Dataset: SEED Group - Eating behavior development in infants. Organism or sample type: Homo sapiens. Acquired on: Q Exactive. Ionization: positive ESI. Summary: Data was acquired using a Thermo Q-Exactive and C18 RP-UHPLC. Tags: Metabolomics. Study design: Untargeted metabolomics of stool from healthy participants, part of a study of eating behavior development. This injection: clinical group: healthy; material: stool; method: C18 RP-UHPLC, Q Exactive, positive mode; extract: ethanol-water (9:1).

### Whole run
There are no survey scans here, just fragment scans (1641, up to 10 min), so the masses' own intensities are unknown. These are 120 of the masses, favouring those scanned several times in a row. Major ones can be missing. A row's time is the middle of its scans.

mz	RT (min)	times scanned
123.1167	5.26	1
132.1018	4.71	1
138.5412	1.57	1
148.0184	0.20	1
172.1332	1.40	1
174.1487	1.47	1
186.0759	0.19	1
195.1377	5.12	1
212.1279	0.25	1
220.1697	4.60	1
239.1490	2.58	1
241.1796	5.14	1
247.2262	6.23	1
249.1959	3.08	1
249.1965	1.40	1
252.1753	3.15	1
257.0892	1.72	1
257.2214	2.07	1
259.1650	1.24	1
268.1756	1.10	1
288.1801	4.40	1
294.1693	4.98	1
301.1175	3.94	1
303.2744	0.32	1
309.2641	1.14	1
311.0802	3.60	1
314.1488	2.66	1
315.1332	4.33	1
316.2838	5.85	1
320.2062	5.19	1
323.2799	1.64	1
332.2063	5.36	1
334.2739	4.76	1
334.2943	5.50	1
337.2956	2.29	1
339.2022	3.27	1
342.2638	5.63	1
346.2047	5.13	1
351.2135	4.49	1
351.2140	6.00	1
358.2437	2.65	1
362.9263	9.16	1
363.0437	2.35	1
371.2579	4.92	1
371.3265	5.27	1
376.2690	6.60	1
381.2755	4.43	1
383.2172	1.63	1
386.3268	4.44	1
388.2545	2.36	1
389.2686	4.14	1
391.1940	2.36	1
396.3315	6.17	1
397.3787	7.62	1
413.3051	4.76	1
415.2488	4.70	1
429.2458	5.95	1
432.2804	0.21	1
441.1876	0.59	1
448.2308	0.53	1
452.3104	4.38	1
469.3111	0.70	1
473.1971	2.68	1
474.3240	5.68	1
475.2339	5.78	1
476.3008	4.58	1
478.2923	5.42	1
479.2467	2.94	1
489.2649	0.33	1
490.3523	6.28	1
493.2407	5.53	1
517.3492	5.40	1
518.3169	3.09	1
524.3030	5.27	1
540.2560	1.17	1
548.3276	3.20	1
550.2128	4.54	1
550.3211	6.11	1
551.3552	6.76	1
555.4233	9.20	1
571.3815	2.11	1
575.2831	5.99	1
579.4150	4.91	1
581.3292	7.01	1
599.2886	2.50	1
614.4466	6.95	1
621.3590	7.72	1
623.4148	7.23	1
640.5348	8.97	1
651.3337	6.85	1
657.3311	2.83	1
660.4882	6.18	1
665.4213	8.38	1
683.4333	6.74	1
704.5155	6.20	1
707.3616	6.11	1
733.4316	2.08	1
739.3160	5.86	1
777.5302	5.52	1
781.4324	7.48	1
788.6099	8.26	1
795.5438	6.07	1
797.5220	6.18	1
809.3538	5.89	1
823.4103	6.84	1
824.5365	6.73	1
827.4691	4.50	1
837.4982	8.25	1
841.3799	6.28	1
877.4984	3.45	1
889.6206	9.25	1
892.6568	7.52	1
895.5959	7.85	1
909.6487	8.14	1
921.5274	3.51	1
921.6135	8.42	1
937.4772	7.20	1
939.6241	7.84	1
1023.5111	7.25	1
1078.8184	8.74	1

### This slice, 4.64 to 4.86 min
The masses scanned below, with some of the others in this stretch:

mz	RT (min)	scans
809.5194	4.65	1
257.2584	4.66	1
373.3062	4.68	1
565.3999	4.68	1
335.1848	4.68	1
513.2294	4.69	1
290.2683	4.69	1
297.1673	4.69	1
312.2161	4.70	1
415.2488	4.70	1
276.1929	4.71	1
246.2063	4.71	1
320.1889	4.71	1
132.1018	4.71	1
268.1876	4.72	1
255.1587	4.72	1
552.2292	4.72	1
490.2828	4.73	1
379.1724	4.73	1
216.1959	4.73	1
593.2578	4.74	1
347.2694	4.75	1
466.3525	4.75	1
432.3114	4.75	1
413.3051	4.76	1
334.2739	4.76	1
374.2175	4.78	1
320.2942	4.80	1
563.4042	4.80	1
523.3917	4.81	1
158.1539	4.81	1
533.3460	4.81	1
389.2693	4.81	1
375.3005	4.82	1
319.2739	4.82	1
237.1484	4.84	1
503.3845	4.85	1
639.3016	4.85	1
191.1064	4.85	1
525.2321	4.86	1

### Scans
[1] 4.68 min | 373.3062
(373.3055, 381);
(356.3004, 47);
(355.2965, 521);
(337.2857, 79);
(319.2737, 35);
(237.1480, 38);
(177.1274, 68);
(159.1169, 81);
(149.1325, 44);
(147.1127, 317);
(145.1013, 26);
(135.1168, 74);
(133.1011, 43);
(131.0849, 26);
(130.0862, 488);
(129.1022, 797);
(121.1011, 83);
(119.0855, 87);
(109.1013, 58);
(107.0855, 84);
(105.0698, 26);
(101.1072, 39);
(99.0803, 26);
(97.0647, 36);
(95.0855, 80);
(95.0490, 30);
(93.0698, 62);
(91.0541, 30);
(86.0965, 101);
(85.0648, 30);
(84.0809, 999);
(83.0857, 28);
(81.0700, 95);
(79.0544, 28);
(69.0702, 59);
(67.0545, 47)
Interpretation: C20H41N2O4+; most likely C20H40N2O4 as [M+H]+. No structure assigned. (p = 0.95).
Fragment ions:
  67.0545 = C5H7+
  69.0702 = C5H9+
  81.0700 = C6H9+
  84.0809 = C5H10N+
  86.0965 = C5H12N+
  93.0698 = C7H9+
  95.0855 = C7H11+
  107.0855 = C8H11+
  109.1013 = C8H13+
  119.0855 = C9H11+
  129.1022 = C6H13N2O+
  130.0862 = C6H12NO2+
  135.1168 = C10H15+
  147.1127 = C6H15N2O2+
  149.1325 = C11H17+
  159.1169 = C12H15+
  177.1274 = C12H17O+
  337.2857 = C20H37N2O2+ (loss of 2 H2O)
  355.2965 = C20H39N2O3+ (loss of H2O)
  373.3055 = C20H41N2O4+ precursor

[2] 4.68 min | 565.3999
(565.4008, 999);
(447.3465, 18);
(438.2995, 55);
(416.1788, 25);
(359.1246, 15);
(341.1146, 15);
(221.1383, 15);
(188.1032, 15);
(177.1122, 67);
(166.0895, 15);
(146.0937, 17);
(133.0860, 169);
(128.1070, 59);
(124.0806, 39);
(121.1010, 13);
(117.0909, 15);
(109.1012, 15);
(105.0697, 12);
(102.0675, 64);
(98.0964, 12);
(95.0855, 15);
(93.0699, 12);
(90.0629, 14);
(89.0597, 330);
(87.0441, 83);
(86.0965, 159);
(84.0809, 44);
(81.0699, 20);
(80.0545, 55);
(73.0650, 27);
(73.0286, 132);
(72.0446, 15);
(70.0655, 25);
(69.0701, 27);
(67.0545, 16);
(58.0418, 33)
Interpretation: Fragments with one fitting formula: 128.1070 C7H14NO+, 89.0597 C4H9O2+, 87.0441 C4H7O2+, 86.0965 C5H12N+, 84.0809 C5H10N+, 81.0699 C6H9+, 73.0650 C4H9O+, 73.0286 C3H5O2+, 70.0655 C4H8N+, 69.0701 C5H9+.

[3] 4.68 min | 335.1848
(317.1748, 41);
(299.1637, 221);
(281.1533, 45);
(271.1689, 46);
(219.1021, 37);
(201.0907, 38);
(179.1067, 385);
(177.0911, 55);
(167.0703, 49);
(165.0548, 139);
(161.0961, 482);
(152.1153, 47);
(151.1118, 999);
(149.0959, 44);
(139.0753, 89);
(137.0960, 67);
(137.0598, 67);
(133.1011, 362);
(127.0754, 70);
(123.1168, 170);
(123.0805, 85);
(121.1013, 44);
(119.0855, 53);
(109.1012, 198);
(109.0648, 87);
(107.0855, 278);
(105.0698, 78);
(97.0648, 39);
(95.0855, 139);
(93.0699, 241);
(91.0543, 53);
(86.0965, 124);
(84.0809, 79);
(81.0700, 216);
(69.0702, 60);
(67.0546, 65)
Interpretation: Level 4: C19H27O5+.
Fragment ions:
  67.0546 = C5H7+
  69.0702 = C5H9+
  81.0700 = C6H9+
  91.0543 = C7H7+
  93.0699 = C7H9+
  95.0855 = C7H11+
  105.0698 = C8H9+
  107.0855 = C8H11+
  109.0648 = C7H9O+
  109.1012 = C8H13+
  119.0855 = C9H11+
  123.0805 = C8H11O+
  123.1168 = C9H15+
  127.0754 = C7H11O2+
  137.0598 = C8H9O2+
  137.0960 = C9H13O+
  139.0753 = C8H11O2+
  149.0959 = C10H13O+
  151.1118 = C10H15O+
  161.0961 = C11H13O+
  165.0548 = C9H9O3+
  167.0703 = C9H11O3+
  177.0911 = C11H13O2+
  179.1067 = C11H15O2+
  271.1689 = C18H23O2+ (loss of CH2O2 + H2O)
  281.1533 = C19H21O2+ (loss of 3 H2O)
  299.1637 = C19H23O3+ (loss of 2 H2O)
  317.1748 = C19H25O4+ (loss of H2O)

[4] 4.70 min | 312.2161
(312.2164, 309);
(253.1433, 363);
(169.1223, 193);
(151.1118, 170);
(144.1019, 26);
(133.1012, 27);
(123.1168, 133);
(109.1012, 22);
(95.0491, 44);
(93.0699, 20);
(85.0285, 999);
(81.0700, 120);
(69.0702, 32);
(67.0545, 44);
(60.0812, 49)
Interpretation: [M+H]+ of CAR 10:2, C17H29NO4 (rule-based lipid annotation).
Fragment ions:
  60.0812 = C3H10N+
  67.0545 = C5H7+
  81.0700 = C6H9+
  85.0285 = C4H5O2+
  95.0491 = C6H7O+
  123.1168 = C9H15+
  151.1118 = C10H15O+
  169.1223 = C10H17O2+
  253.1433 = C14H21O4+ (loss of C3H9N)
  312.2164 = C17H30NO4+ precursor

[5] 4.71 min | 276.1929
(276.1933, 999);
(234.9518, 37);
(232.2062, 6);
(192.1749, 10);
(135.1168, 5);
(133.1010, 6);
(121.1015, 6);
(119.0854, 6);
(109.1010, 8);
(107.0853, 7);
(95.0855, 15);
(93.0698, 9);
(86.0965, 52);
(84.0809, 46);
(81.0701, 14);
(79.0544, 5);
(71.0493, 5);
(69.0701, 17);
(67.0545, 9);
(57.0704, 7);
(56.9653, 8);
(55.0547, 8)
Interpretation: Fragments with one fitting formula: 135.1168 C10H15+, 109.1010 C8H13+, 107.0853 C8H11+, 95.0855 C7H11+, 93.0698 C7H9+, 86.0965 C5H12N+, 84.0809 C5H10N+, 81.0701 C6H9+, 79.0544 C6H7+, 71.0493 C4H7O+, 69.0701 C5H9+, 67.0545 C5H7+, 57.0704 C4H9+, 55.0547 C4H7+.

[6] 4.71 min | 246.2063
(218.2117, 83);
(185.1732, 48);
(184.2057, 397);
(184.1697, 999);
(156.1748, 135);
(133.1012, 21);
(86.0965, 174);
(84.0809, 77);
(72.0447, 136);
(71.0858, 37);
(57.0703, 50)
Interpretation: C13H28NO3+; most likely C13H27NO3 as [M+H]+. No structure assigned. (p = 0.96).
Fragment ions:
  57.0703 = C4H9+
  72.0447 = C3H6NO+
  84.0809 = C5H10N+
  86.0965 = C5H12N+
  156.1748 = C10H22N+ (loss of C3H6O3)
  184.1697 = C11H22NO+ (loss of C2H6O2)
  184.2057 = C12H26N+ (loss of CH2O3)
  218.2117 = C12H28NO2+ (loss of CO)
Chance of each structure for C13H27NO3 [M+H]+:
  CCCCCCCCN(C=O)CCOCCO (in silico), p=14%
  N-[2-(2-hydroxyethoxy)ethyl]nonanamide, CCCCCCCCC(=O)NCCOCCO, p=8%
  other, p=78%

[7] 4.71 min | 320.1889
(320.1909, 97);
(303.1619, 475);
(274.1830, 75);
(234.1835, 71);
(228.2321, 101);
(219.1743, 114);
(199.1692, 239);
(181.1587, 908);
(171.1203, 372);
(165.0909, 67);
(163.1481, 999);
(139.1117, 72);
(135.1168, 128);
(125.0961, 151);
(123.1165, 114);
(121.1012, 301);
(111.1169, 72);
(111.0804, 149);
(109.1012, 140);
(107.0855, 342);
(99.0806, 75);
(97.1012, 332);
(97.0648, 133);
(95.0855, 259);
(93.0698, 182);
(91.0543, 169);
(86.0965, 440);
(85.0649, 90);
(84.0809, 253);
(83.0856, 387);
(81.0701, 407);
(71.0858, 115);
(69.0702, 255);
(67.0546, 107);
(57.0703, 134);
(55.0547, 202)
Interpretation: C15H30NO4S+; most likely C15H29NO4S as [M+H]+. No structure assigned. (p = 0.96). Likely class: Carboxylic acids and derivatives.
Fragment ions:
  55.0547 = C4H7+
  57.0703 = C4H9+
  67.0546 = C5H7+
  69.0702 = C5H9+
  71.0858 = C5H11+
  81.0701 = C6H9+
  83.0856 = C6H11+
  84.0809 = C5H10N+
  85.0649 = C5H9O+
  86.0965 = C5H12N+
  91.0543 = C7H7+
  93.0698 = C7H9+
  95.0855 = C7H11+
  97.0648 = C6H9O+
  97.1012 = C7H13+
  99.0806 = C6H11O+
  107.0855 = C8H11+
  109.1012 = C8H13+
  111.0804 = C7H11O+
  111.1169 = C8H15+
  123.1165 = C9H15+
  125.0961 = C8H13O+
  135.1168 = C10H15+
  139.1117 = C9H15O+
  163.1481 = C12H19+
  165.0909 = C10H13O2+
  171.1203 = C10H19S+
  181.1587 = C12H21O+
  199.1692 = C12H23O2+
  219.1743 = C15H23O+
  228.2321 = C14H30NO+ (loss of CO3S)
  274.1830 = C14H28NO2S+ (loss of CH2O2)
  303.1619 = C15H27O4S+ (loss of NH3)
  320.1909 = C15H30NO4S+ precursor
Chance of each structure for C15H29NO4S [M+H]+:
  CCCCCCCCCC(CC(=O)O)SCC(N)C(=O)O (in silico), p=18%
  other, p=82%

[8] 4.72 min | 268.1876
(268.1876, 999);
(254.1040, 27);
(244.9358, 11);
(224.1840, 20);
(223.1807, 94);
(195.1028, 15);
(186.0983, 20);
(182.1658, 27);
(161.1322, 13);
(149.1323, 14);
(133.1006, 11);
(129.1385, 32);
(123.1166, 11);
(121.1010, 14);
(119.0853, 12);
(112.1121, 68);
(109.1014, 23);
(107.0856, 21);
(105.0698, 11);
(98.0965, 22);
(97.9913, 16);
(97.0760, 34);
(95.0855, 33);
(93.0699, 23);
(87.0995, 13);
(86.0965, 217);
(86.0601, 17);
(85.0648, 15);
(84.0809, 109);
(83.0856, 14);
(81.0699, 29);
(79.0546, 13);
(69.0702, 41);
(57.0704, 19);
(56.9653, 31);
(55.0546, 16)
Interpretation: Comes out with scan 6, and together they fit one molecule, C13H27NO3, as [M+H]+ there and [M+Na]+ here. That would make the ion C13H27NNaO3+.
Fragment ions:
  55.0546 = C4H7+
  57.0704 = C4H9+
  69.0702 = C5H9+
  79.0546 = C6H7+
  81.0699 = C6H9+
  83.0856 = C6H11+
  84.0809 = C5H10N+
  85.0648 = C5H9O+
  86.0601 = C4H8NO+
  86.0965 = C5H12N+
  93.0699 = C7H9+
  95.0855 = C7H11+
  98.0965 = C6H12N+
  105.0698 = C8H9+
  107.0856 = C8H11+
  109.1014 = C8H13+
  112.1121 = C7H14N+
  119.0853 = C9H11+
  123.1166 = C9H15+
  149.1323 = C11H17+
  161.1322 = C12H17+
  268.1876 = C13H27NNaO3+ precursor

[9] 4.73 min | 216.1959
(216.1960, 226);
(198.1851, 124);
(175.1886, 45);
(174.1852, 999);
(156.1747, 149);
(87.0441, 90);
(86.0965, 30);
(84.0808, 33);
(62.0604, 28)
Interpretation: The ion is C12H26NO2+. (p = 1.00). Likely class: Carboxylic acids and derivatives.
Fragment ions:
  87.0441 = C4H7O2+
  156.1747 = C10H22N+ (loss of C2H4O2)
  174.1852 = C10H24NO+ (loss of C2H2O)
  198.1851 = C12H24NO+ (loss of H2O)
  216.1960 = C12H26NO2+ precursor

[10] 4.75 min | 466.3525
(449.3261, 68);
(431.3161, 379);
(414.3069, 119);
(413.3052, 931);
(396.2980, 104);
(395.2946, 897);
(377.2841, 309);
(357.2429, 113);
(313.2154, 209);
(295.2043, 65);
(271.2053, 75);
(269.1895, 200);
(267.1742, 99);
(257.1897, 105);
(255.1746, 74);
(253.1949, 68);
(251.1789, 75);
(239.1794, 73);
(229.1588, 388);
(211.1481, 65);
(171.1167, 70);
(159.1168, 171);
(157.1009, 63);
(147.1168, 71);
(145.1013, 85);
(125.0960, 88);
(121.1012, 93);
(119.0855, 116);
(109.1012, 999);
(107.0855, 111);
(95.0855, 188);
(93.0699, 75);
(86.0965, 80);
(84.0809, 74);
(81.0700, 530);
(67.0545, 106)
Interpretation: C27H48NO5+; most likely C27H44O5 as [M+NH4]+. No structure assigned. (p = 0.98). Likely class: Steroids and steroid derivatives.
Fragment ions:
  67.0545 = C5H7+
  81.0700 = C6H9+
  93.0699 = C7H9+
  95.0855 = C7H11+
  107.0855 = C8H11+
  109.1012 = C8H13+
  119.0855 = C9H11+
  125.0960 = C8H13O+
  145.1013 = C11H13+
  147.1168 = C11H15+
  157.1009 = C12H13+
  159.1168 = C12H15+
  171.1167 = C13H15+
  211.1481 = C16H19+
  229.1588 = C16H21O+
  239.1794 = C18H23+
  251.1789 = C19H23+
  253.1949 = C19H25+
  255.1746 = C18H23O+
  377.2841 = C27H37O+
  395.2946 = C27H39O2+
  413.3052 = C27H41O3+ (loss of 2 H2O + NH3)
  431.3161 = C27H43O4+ (loss of H2O + NH3)
  449.3261 = C27H45O5+ (loss of NH3)
Chance of each structure for C27H44O5 [M+NH4]+:
  2-Deoxyecdysone, CC(C(O)CCC(C)(C)O)C1CCC2(O)C3=CC(=O)C4CC(O)CCC4(C)C3CCC12C, p=16%
  CC(C)CC1(O)CC(C)C2C1C(=O)C1C3C(O)C(O)C4CC(O)CCC4(C)C3CCC12C, p=9%
  22-Deoxyecdysone, CC(CCCC(C)(C)O)C1CCC2(O)C3=CC(=O)C4CC(O)C(O)CC4(C)C3CCC12C, p=5%
  other, p=70%

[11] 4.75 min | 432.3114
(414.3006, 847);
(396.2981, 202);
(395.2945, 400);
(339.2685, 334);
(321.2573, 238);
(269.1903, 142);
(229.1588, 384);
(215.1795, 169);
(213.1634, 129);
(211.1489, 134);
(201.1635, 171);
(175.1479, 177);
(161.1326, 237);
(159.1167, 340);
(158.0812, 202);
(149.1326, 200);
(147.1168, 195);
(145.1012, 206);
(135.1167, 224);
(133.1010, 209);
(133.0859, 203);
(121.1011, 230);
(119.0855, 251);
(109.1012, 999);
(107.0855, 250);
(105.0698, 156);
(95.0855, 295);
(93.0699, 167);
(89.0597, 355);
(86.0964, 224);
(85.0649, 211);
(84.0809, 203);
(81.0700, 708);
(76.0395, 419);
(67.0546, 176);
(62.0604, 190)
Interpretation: [M+H-H2O]+ of C26H43NO5: glycodeoxycholic acid, CC(CCC(=O)NCC(=O)O)C1CCC2C3CCC4CC(O)CCC4(C)C3CC(O)C12C, or an isomer much like it. (p = 0.93). Likely class: Steroids and steroid derivatives.
Fragment ions:
  62.0604 = C2H8NO+
  67.0546 = C5H7+
  76.0395 = C2H6NO2+
  81.0700 = C6H9+
  84.0809 = C5H10N+
  85.0649 = C5H9O+
  86.0964 = C5H12N+
  93.0699 = C7H9+
  95.0855 = C7H11+
  105.0698 = C8H9+
  107.0855 = C8H11+
  109.1012 = C8H13+
  119.0855 = C9H11+
  135.1167 = C10H15+
  145.1012 = C11H13+
  147.1168 = C11H15+
  149.1326 = C11H17+
  158.0812 = C7H12NO3+
  159.1167 = C12H15+
  161.1326 = C12H17+
  175.1479 = C13H19+
  201.1635 = C15H21+
  211.1489 = C16H19+
  213.1634 = C16H21+
  215.1795 = C16H23+
  229.1588 = C16H21O+
  269.1903 = C19H25O+
  321.2573 = C24H33+
  339.2685 = C24H35O+ (loss of C2H7NO3)
  414.3006 = C26H40NO3+ (loss of H2O)
Chance of each structure for C26H43NO5 [M+H-H2O]+:
  glycodeoxycholic acid, CC(CCC(=O)NCC(=O)O)C1CCC2C3CCC4CC(O)CCC4(C)C3CC(O)C12C, p=46%
  Glycoursodeoxycholic acid, CC(CCC(=O)NCC(=O)O)C1CCC2C3C(O)CC4CC(O)CCC4(C)C3CCC12C, p=10%
  CC(CCC(=O)NCC(=O)O)C1CCC2C3C(O)CC4CCCCC4(C)C3CC(O)C12C (in silico), p=3%
  other, p=41%

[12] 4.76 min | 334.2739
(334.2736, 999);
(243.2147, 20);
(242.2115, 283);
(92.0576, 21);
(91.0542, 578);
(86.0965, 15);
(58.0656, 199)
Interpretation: C21H36NO2+; most likely C21H36NO2 as [M]+. No structure assigned. (p = 0.98). Likely class: Benzene and substituted derivatives.
Fragment ions:
  58.0656 = C3H8N+
  91.0542 = C7H7+
  242.2115 = C14H28NO2+ (loss of C7H8)
  334.2736 = C21H36NO2+ precursor
Chance of each structure for C21H36NO2 [M]+:
  C[N+](C)(CCCCCCCCCCCC(=O)O)Cc1ccccc1 (in silico), p=20%
  other, p=80%

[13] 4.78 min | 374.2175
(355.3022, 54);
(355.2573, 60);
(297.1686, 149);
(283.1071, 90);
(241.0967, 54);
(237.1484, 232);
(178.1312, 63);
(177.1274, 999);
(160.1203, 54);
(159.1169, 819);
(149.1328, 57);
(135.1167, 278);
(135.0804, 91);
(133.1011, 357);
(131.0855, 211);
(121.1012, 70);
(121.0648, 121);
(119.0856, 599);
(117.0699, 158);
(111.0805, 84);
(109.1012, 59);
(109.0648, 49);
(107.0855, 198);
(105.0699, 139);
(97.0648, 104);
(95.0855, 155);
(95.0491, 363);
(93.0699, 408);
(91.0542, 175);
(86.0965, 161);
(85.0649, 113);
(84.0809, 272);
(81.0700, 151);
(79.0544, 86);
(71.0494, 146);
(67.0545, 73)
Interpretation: The ion is C18H32NO7+. (p = 0.99).
Fragment ions:
  67.0545 = C5H7+
  71.0494 = C4H7O+
  79.0544 = C6H7+
  81.0700 = C6H9+
  85.0649 = C5H9O+
  91.0542 = C7H7+
  93.0699 = C7H9+
  95.0491 = C6H7O+
  95.0855 = C7H11+
  97.0648 = C6H9O+
  105.0699 = C8H9+
  107.0855 = C8H11+
  109.0648 = C7H9O+
  109.1012 = C8H13+
  111.0805 = C7H11O+
  117.0699 = C9H9+
  119.0856 = C9H11+
  121.0648 = C8H9O+
  131.0855 = C10H11+
  135.0804 = C9H11O+
  135.1167 = C10H15+
  149.1328 = C11H17+
  159.1169 = C12H15+
  177.1274 = C12H17O+
  237.1484 = C14H21O3+
  297.1686 = C16H25O5+ (loss of C2H7NO2)

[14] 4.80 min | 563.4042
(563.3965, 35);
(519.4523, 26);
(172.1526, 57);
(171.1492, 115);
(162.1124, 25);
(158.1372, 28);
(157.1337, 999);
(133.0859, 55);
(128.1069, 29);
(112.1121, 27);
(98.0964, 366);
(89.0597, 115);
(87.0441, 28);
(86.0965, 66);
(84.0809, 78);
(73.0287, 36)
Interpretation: Formula candidates: C32H55N2O6+ 0.36. Fragments with one fitting formula: 171.1492 C9H19N2O+, 157.1337 C8H17N2O+, 98.0964 C6H12N+, 89.0597 C4H9O2+, 86.0965 C5H12N+, 84.0809 C5H10N+.

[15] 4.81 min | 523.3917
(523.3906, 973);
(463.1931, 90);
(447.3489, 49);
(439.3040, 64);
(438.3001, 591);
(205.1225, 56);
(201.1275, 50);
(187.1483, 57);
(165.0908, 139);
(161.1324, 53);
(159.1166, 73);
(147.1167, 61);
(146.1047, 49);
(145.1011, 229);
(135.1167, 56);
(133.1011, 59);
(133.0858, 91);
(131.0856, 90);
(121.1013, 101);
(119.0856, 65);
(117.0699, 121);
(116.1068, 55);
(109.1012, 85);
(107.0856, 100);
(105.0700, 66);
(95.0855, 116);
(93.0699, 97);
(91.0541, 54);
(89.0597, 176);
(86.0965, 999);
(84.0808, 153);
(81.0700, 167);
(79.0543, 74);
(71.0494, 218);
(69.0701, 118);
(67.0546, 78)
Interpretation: Fragments with one fitting formula: 161.1324 C12H17+, 159.1166 C12H15+, 147.1167 C11H15+, 145.1011 C11H13+, 135.1167 C10H15+, 131.0856 C10H11+, 119.0856 C9H11+, 117.0699 C9H9+, 109.1012 C8H13+, 107.0856 C8H11+, 105.0700 C8H9+, 95.0855 C7H11+, 93.0699 C7H9+, 91.0541 C7H7+, 89.0597 C4H9O2+, 86.0965 C5H12N+, 84.0808 C5H10N+, 81.0700 C6H9+, 79.0543 C6H7+, 71.0494 C4H7O+, 69.0701 C5H9+, 67.0546 C5H7+.

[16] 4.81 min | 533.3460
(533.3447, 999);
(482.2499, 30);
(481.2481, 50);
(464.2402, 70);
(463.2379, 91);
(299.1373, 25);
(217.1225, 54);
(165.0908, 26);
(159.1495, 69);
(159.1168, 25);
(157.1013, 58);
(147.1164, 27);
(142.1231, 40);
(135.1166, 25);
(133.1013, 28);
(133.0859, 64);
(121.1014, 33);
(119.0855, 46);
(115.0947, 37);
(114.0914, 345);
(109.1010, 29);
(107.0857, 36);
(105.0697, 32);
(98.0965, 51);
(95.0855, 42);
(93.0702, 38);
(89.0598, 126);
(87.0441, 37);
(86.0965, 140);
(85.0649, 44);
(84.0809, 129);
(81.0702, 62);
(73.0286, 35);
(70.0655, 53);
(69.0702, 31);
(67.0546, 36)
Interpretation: Fragments with one fitting formula: 159.1495 C8H19N2O+, 159.1168 C12H15+, 157.1013 C12H13+, 147.1164 C11H15+, 142.1231 C8H16NO+, 135.1166 C10H15+, 119.0855 C9H11+, 114.0914 C6H12NO+, 109.1010 C8H13+, 107.0857 C8H11+, 105.0697 C8H9+, 98.0965 C6H12N+, 95.0855 C7H11+, 93.0702 C7H9+, 89.0598 C4H9O2+, 87.0441 C4H7O2+, 86.0965 C5H12N+, 85.0649 C5H9O+, 84.0809 C5H10N+, 81.0702 C6H9+, 73.0286 C3H5O2+, 70.0655 C4H8N+, 69.0702 C5H9+, 67.0546 C5H7+.

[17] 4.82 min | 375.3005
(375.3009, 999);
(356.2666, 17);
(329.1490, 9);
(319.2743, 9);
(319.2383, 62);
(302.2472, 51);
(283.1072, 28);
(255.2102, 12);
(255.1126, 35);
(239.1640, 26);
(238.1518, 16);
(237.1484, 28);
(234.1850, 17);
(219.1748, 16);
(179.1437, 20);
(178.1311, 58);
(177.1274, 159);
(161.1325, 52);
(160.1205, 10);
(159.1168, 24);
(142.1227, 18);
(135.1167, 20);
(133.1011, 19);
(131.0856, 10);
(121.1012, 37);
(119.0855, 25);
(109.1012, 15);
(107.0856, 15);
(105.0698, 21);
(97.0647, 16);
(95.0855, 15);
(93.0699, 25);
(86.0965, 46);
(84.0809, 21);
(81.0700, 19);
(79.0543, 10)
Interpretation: Ion formula probably C23H39N2O2+. This ion alone may not settle the call. (p = 0.62).
Fragment ions:
  79.0543 = C6H7+
  81.0700 = C6H9+
  84.0809 = C5H10N+
  86.0965 = C5H12N+
  93.0699 = C7H9+
  95.0855 = C7H11+
  97.0647 = C6H9O+
  105.0698 = C8H9+
  107.0856 = C8H11+
  109.1012 = C8H13+
  119.0855 = C9H11+
  131.0856 = C10H11+
  135.1167 = C10H15+
  142.1227 = C8H16NO+
  159.1168 = C12H15+
  161.1325 = C12H17+
  177.1274 = C12H17O+
  179.1437 = C12H19O+
  219.1748 = C15H23O+
  234.1850 = C15H24NO+
  255.2102 = C19H27+
  302.2472 = C20H32NO+ (loss of C3H7NO)
  319.2383 = C19H31N2O2+ (loss of C4H8)
  319.2743 = C20H35N2O+ (loss of C3H4O)
  375.3009 = C23H39N2O2+ precursor

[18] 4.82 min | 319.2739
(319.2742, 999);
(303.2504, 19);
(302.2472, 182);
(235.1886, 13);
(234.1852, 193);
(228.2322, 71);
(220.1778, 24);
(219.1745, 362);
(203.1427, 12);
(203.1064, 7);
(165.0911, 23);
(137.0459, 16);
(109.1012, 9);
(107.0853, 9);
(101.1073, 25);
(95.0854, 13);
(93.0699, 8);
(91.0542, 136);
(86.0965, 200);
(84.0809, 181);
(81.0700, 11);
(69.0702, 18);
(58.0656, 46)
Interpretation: C20H35N2O+; most likely C20H34N2O as [M+H]+. No structure assigned. (p = 0.72).
Fragment ions:
  58.0656 = C3H8N+
  69.0702 = C5H9+
  84.0809 = C5H10N+
  86.0965 = C5H12N+
  91.0542 = C7H7+
  101.1073 = C5H13N2+
  219.1745 = C15H23O+
  228.2322 = C14H30NO+ (loss of C6H5N)
  234.1852 = C15H24NO+ (loss of C5H11N)
  302.2472 = C20H32NO+ (loss of NH3)
  319.2742 = C20H35N2O+ precursor

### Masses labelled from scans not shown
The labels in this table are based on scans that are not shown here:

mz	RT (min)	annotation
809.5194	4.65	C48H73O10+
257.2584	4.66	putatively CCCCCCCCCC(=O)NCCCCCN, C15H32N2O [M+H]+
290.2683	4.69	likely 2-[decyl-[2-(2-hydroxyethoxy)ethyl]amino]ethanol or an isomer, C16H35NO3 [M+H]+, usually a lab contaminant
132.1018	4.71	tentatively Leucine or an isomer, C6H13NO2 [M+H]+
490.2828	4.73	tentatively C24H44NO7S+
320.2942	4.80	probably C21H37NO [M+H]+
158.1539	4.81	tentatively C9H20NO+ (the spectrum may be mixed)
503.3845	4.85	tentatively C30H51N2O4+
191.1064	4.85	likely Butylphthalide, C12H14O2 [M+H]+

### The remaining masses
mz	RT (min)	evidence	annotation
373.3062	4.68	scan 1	probably C20H40N2O4 [M+H]+
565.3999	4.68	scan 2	no label
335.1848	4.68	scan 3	C19H27O5+
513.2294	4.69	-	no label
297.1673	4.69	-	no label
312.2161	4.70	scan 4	CAR 10:2, C17H29NO4 [M+H]+
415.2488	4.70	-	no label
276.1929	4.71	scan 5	no label
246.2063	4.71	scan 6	probably C13H27NO3 [M+H]+
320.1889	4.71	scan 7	probably C15H29NO4S [M+H]+
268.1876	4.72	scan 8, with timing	probably [M+Na]+ of the molecule that gives 246.2063 (C13H27NO3)
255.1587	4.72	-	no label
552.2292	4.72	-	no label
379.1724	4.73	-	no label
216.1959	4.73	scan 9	C12H26NO2+
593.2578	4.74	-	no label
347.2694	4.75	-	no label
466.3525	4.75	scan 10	probably C27H44O5 [M+NH4]+
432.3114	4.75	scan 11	glycodeoxycholic acid or an isomer, C26H43NO5 [M+H-H2O]+
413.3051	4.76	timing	probably [M+H-2H2O]+ of the molecule that gives 466.3525 (C27H44O5)
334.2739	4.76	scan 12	probably C21H36NO2 [M]+
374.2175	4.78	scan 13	C18H32NO7+
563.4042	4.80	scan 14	no label
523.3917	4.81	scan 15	no label
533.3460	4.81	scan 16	no label
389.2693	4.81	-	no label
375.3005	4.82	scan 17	tentatively C23H39N2O2+
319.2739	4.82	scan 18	probably C20H34N2O [M+H]+
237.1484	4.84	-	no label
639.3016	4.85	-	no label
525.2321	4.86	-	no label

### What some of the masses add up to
- At 4.71 min, 2 masses probably come from one molecule, C13H27NO3: 246.2063 [M+H]+ and 268.1876 [M+Na]+.
- At 4.75 min, 2 masses probably come from one molecule, C27H44O5: 466.3525 [M+NH4]+ and 413.3051 [M+H-2H2O]+.